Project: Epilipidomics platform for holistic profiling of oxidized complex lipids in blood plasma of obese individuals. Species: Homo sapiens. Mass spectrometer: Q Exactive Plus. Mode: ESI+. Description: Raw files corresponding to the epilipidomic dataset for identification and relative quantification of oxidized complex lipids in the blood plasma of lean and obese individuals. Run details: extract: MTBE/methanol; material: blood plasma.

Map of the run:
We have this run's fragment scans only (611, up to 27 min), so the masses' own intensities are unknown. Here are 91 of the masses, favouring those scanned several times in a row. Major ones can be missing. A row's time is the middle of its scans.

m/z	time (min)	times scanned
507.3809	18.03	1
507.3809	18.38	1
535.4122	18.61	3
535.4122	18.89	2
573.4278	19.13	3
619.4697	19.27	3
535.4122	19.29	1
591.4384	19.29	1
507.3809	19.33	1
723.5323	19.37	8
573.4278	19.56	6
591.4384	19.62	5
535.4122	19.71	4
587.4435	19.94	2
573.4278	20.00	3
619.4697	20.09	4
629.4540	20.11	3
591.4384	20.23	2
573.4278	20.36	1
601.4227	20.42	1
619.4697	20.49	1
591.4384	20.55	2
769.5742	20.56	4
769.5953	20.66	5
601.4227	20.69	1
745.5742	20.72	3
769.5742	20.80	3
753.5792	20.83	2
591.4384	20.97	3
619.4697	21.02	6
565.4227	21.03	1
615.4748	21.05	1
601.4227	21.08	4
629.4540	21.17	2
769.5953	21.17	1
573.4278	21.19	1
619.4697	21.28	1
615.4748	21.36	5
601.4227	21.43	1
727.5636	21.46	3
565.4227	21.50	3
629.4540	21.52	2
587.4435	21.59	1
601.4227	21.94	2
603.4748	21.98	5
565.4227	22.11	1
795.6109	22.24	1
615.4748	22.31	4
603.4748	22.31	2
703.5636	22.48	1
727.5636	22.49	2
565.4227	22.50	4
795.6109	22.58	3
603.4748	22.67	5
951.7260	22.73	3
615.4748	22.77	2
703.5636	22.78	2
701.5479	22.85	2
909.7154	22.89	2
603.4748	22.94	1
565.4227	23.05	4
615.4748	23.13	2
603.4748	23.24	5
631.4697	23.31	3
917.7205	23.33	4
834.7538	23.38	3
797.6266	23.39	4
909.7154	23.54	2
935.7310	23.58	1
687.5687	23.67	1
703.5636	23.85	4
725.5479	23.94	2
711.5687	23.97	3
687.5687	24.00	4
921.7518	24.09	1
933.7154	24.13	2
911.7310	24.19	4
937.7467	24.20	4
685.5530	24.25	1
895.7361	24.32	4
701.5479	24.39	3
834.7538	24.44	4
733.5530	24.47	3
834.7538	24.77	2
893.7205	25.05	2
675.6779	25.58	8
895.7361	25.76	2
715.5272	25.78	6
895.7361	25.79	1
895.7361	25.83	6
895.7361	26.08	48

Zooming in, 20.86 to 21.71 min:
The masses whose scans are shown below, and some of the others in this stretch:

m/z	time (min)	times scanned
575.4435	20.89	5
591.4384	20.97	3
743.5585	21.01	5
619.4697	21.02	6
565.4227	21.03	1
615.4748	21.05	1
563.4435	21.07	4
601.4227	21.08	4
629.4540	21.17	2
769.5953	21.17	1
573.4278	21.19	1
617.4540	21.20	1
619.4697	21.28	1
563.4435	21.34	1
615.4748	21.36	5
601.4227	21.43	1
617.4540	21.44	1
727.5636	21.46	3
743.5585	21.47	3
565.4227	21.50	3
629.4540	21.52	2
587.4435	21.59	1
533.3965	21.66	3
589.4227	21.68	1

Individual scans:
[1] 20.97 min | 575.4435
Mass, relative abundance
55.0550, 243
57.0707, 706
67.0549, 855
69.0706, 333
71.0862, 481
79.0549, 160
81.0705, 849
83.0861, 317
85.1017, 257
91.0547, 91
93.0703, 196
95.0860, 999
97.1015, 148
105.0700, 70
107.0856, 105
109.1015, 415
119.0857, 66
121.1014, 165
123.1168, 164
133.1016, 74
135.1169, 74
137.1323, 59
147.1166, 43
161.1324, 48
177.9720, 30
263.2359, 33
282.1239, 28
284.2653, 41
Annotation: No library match. Tentative formulas, best first: C32H64O6P+, score 0.47. Small ions: 133.1016 C10H13+, 121.1014 C9H13+, 119.0857 C9H11+, 109.1015 C8H13+, 107.0856 C8H11+, 105.0700 C8H9+, 97.1015 C7H13+, 95.0860 C7H11+, 93.0703 C7H9+, 91.0547 C7H7+, 85.1017 C6H13+, 83.0861 C6H11+, 81.0705 C6H9+, 79.0549 C6H7+, 71.0862 C5H11+, 69.0706 C5H9+, 67.0549 C5H7+.

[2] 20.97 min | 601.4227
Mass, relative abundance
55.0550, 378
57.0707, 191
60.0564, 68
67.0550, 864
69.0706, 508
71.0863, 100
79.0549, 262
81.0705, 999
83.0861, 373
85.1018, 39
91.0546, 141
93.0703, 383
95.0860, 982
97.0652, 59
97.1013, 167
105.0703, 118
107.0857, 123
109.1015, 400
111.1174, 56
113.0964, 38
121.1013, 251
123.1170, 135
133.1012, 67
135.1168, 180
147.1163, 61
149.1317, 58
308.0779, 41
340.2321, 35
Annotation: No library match. No confident formula. Small ions: 123.1170 C9H15+, 121.1013 C9H13+, 111.1174 C8H15+, 109.1015 C8H13+, 107.0857 C8H11+, 105.0703 C8H9+, 97.1013 C7H13+, 97.0652 C6H9O+, 95.0860 C7H11+, 93.0703 C7H9+, 91.0546 C7H7+, 83.0861 C6H11+, 81.0705 C6H9+, 79.0549 C6H7+, 69.0706 C5H9+.

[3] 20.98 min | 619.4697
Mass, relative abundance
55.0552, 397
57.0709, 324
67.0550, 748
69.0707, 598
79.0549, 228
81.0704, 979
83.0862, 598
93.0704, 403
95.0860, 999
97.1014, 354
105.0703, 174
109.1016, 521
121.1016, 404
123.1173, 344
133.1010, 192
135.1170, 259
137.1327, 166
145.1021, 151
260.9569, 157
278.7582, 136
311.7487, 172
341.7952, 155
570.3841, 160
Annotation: Tentative composition C41H63O4+.
Fragment ions: m/z 145.1021 C11H13+; m/z 137.1327 C10H17+; m/z 135.1170 C10H15+; m/z 133.1010 C10H13+; m/z 123.1173 C9H15+; m/z 121.1016 C9H13+; m/z 109.1016 C8H13+; m/z 105.0703 C8H9+; m/z 97.1014 C7H13+; m/z 95.0860 C7H11+; m/z 93.0704 C7H9+; m/z 83.0862 C6H11+; m/z 81.0704 C6H9+; m/z 79.0549 C6H7+; m/z 69.0707 C5H9+; m/z 67.0550 C5H7+; m/z 57.0709 C4H9+; m/z 55.0552 C4H7+

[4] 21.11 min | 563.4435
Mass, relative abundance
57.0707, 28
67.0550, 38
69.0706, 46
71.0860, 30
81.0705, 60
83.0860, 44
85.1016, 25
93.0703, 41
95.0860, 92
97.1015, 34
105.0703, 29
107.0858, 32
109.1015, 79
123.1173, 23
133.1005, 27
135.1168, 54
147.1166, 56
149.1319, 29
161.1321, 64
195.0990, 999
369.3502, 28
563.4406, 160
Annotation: Tentative composition C36H60NaO3+. Estimated probability 0.61. Likely class: Steroids and steroid derivatives.
Fragment ions: m/z 563.4406 precursor; m/z 195.0990 C9H16NaO3+; m/z 147.1166 C11H15+; m/z 135.1168 C10H15+; m/z 109.1015 C8H13+; m/z 95.0860 C7H11+; m/z 93.0703 C7H9+; m/z 83.0860 C6H11+; m/z 81.0705 C6H9+; m/z 69.0706 C5H9+
Chance of each structure for C36H60O3 [M+Na]+: CC(C)CCCC(C)C1CCC2C3CC=C4CC(OC(=O)CCCCCCCC=O)CCC4(C)C3CCC12C: 34%; CC(=O)CCCCCCC(=O)OC1CCC2(C)C(=CCC3C2CCC2(C)C(C(C)CCCC(C)C)CCC32)C1: 7%; other: 59%

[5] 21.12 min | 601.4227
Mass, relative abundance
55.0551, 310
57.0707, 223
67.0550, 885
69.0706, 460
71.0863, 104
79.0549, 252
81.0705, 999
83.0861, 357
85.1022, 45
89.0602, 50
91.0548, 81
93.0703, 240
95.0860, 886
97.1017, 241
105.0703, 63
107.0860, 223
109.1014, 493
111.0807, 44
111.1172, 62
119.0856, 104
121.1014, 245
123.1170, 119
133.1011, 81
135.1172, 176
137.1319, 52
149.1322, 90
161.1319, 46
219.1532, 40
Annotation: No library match. Tentative formulas, best first: C33H62O7P+, score 0.51. If right, neutral C33H61O7P, [M+H]+. Assuming C33H62O7P+: fragments: 149.1322 C11H17+, 135.1172 C10H15+, 133.1011 C10H13+, 123.1170 C9H15+, 121.1014 C9H13+, 119.0856 C9H11+, 111.1172 C8H15+, 111.0807 C7H11O+, 109.1014 C8H13+, 107.0860 C8H11+, 105.0703 C8H9+, 97.1017 C7H13+, 95.0860 C7H11+, 93.0703 C7H9+, 91.0548 C7H7+, 85.1022 C6H13+, 83.0861 C6H11+, 81.0705 C6H9+, 79.0549 C6H7+, 71.0863 C5H11+, 69.0706 C5H9+, 67.0550 C5H7+, 57.0707 C4H9+, 55.0551 C4H7+.

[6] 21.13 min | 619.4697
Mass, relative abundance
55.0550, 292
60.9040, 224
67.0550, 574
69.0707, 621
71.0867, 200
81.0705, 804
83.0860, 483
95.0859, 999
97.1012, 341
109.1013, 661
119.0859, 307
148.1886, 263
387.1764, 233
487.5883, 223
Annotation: Tentative composition C41H63O4+.
Fragment ions: m/z 119.0859 C9H11+; m/z 109.1013 C8H13+; m/z 97.1012 C7H13+; m/z 95.0859 C7H11+; m/z 83.0860 C6H11+; m/z 81.0705 C6H9+; m/z 71.0867 C5H11+; m/z 69.0707 C5H9+; m/z 67.0550 C5H7+; m/z 55.0550 C4H7+

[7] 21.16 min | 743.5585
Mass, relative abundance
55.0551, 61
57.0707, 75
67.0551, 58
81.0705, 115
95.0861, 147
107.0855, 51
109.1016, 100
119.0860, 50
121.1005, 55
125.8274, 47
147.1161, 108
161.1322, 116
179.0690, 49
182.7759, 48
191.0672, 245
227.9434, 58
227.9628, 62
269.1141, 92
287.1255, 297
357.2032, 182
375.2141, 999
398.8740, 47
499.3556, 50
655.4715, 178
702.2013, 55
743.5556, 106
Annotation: Tentative composition C47H76NaO5+.

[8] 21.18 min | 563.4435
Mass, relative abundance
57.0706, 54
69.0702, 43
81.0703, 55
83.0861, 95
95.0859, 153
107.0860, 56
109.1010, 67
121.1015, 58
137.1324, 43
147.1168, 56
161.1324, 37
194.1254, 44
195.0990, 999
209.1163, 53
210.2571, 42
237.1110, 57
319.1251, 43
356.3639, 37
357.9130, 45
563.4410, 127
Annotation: Tentative composition C36H60NaO3+.

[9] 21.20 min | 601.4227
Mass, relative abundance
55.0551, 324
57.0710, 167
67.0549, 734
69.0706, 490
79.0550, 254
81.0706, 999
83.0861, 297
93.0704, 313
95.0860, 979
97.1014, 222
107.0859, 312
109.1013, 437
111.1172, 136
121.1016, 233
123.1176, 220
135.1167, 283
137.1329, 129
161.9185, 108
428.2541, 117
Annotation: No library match. No confident formula. Small ions: 137.1329 C10H17+, 123.1176 C9H15+, 121.1016 C9H13+, 111.1172 C8H15+, 109.1013 C8H13+, 107.0859 C8H11+, 97.1014 C7H13+, 95.0860 C7H11+, 93.0704 C7H9+, 83.0861 C6H11+, 81.0706 C6H9+, 79.0550 C6H7+, 69.0706 C5H9+, 67.0549 C5H7+.

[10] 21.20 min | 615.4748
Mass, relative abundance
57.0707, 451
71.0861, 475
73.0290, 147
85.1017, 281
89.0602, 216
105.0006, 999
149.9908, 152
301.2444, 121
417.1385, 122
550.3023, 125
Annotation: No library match. No confident formula. Small ions: 89.0602 C4H9O2+, 85.1017 C6H13+, 73.0290 C3H5O2+, 71.0861 C5H11+.

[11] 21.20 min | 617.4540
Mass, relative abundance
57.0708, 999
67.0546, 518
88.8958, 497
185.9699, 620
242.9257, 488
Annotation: Tentative composition C34H66O7P+. This scan alone may not settle the call.

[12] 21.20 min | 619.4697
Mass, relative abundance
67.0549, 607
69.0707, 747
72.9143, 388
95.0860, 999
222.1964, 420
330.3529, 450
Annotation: Tentative composition C41H63O4+.
Fragment ions: m/z 95.0860 C7H11+; m/z 69.0707 C5H9+; m/z 67.0549 C5H7+

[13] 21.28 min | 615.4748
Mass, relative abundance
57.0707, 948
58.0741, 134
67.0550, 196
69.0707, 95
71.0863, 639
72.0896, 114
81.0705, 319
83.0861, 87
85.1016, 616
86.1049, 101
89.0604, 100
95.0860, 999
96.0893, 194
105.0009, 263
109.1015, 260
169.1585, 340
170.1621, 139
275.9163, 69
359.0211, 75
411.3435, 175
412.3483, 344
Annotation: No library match. No confident formula. Small ions: 109.1015 C8H13+, 95.0860 C7H11+, 89.0604 C4H9O2+, 85.1016 C6H13+, 83.0861 C6H11+, 81.0705 C6H9+.

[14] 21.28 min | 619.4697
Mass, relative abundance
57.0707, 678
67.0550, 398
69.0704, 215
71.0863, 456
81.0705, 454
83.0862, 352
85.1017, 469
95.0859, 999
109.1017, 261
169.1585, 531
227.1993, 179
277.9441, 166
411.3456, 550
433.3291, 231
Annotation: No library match. No confident formula. Small ions: 109.1017 C8H13+, 95.0859 C7H11+, 85.1017 C6H13+, 83.0862 C6H11+, 81.0705 C6H9+, 71.0863 C5H11+, 69.0704 C5H9+.

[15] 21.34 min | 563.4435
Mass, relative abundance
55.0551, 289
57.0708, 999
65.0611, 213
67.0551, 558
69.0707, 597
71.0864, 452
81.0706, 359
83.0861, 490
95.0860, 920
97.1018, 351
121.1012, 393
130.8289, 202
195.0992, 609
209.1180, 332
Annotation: Likely formula C36H60O3 ([M+Na]+, ion C36H60NaO3+). Estimated probability 0.71. Likely class: Steroids and steroid derivatives. This scan alone may not settle the call.
Fragment ions: m/z 209.1180 C12H17O3+; m/z 195.0992 C9H16NaO3+; m/z 121.1012 C9H13+; m/z 97.1018 C7H13+; m/z 95.0860 C7H11+; m/z 83.0861 C6H11+; m/z 81.0706 C6H9+; m/z 71.0864 C5H11+; m/z 69.0707 C5H9+; m/z 67.0551 C5H7+; m/z 57.0708 C4H9+; m/z 55.0551 C4H7+
Chance of each structure for C36H60O3 [M+Na]+: CC(=O)CCCCCCC(=O)OC1CCC2(C)C(=CCC3C2CCC2(C)C(C(C)CCCC(C)C)CCC32)C1: 11%; CC(C)CCCC(C)C1CCC2C3CC=C4CC(OC(=O)CCCCCCCC=O)CCC4(C)C3CCC12C: 10%; other: 79%

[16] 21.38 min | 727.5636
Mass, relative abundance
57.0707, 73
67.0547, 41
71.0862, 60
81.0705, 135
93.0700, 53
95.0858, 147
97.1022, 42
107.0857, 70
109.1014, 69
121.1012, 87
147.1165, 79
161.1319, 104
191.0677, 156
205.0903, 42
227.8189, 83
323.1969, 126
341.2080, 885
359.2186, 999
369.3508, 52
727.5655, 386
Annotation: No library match. No confident formula. Small ions: 121.1012 C9H13+, 109.1014 C8H13+, 107.0857 C8H11+, 95.0858 C7H11+, 93.0700 C7H9+, 81.0705 C6H9+, 71.0862 C5H11+.

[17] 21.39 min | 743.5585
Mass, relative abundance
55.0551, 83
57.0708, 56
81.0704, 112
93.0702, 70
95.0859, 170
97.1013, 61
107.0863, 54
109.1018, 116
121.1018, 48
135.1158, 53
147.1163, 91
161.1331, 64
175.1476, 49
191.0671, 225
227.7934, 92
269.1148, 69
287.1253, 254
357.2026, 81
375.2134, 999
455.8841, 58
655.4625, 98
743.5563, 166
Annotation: Tentative composition C47H76NaO5+.

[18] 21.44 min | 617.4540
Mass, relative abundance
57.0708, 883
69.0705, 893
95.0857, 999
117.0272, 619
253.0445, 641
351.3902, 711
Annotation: Tentatively the lipid PA 31:0 (C34H67O8P, [M+H-H2O]+). Estimated probability 0.63.
Fragment ions: m/z 95.0857 C7H11+; m/z 69.0705 C5H9+; m/z 57.0708 C4H9+

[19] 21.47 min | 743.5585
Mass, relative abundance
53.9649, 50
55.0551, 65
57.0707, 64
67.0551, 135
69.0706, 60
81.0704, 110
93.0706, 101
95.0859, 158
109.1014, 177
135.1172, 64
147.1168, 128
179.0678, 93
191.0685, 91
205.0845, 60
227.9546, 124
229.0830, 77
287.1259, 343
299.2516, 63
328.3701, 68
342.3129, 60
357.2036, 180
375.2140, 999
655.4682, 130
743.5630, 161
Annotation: Tentative composition C47H76NaO5+.

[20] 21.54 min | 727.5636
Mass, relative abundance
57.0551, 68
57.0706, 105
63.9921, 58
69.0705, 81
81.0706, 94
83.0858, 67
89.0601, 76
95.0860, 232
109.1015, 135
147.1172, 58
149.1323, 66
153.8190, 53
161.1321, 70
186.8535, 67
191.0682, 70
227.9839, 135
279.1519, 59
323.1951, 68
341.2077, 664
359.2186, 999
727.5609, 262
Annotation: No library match. No confident formula. Small ions: 147.1172 C11H15+, 109.1015 C8H13+, 95.0860 C7H11+, 89.0601 C4H9O2+, 83.0858 C6H11+, 81.0706 C6H9+, 69.0705 C5H9+.

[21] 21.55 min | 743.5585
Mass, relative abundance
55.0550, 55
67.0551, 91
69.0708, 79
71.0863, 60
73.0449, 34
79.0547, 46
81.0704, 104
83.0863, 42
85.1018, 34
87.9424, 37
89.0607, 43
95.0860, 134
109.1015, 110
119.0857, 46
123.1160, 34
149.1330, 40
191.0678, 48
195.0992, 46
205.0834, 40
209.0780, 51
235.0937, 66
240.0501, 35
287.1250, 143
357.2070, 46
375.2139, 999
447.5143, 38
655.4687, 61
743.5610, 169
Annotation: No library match. No confident formula. Small ions: 109.1015 C8H13+, 95.0860 C7H11+, 81.0704 C6H9+.

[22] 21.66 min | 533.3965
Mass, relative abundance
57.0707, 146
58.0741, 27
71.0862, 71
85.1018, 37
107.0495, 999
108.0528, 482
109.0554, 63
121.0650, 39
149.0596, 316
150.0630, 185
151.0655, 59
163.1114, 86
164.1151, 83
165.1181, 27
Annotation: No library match. No confident formula. Small ions: 107.0495 C7H7O+, 71.0862 C5H11+.

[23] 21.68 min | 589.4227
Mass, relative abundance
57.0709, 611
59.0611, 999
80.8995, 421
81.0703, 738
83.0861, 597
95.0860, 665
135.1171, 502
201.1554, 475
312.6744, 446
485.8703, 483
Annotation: Tentative composition C32H62O7P+. This scan alone may not settle the call. Estimated probability 0.81.
Fragment ions: m/z 135.1171 C10H15+; m/z 95.0860 C7H11+; m/z 83.0861 C6H11+; m/z 81.0703 C6H9+; m/z 57.0709 C4H9+

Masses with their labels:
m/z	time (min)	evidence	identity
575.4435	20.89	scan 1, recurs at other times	unassigned (perhaps background, or a peak's tail)
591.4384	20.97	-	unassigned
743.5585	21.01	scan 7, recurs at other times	tentatively C47H76NaO5+ (perhaps background, or a peak's tail)
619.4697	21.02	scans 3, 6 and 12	tentatively C41H63O4+
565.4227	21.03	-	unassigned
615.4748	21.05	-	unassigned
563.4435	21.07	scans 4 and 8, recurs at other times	tentatively C36H60NaO3+ (perhaps background, or a peak's tail)
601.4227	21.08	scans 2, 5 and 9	unassigned
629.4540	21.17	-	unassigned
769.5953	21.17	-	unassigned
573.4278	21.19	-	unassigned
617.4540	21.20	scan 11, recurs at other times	tentatively C34H66O7P+ (perhaps background, or a peak's tail)
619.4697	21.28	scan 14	unassigned
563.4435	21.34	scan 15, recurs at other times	probably C36H60O3 [M+Na]+ (perhaps background, or a peak's tail)
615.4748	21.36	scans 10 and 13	unassigned
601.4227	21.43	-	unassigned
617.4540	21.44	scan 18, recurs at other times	tentatively PA 31:0, C34H67O8P [M+H-H2O]+ (perhaps background, or a peak's tail)
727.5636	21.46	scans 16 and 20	unassigned
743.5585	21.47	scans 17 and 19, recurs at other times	tentatively C47H76NaO5+ (perhaps background, or a peak's tail)
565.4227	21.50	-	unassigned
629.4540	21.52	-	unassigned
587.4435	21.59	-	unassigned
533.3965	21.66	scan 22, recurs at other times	unassigned (perhaps background, or a peak's tail)
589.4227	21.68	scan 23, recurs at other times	tentatively C32H62O7P+ (perhaps background, or a peak's tail)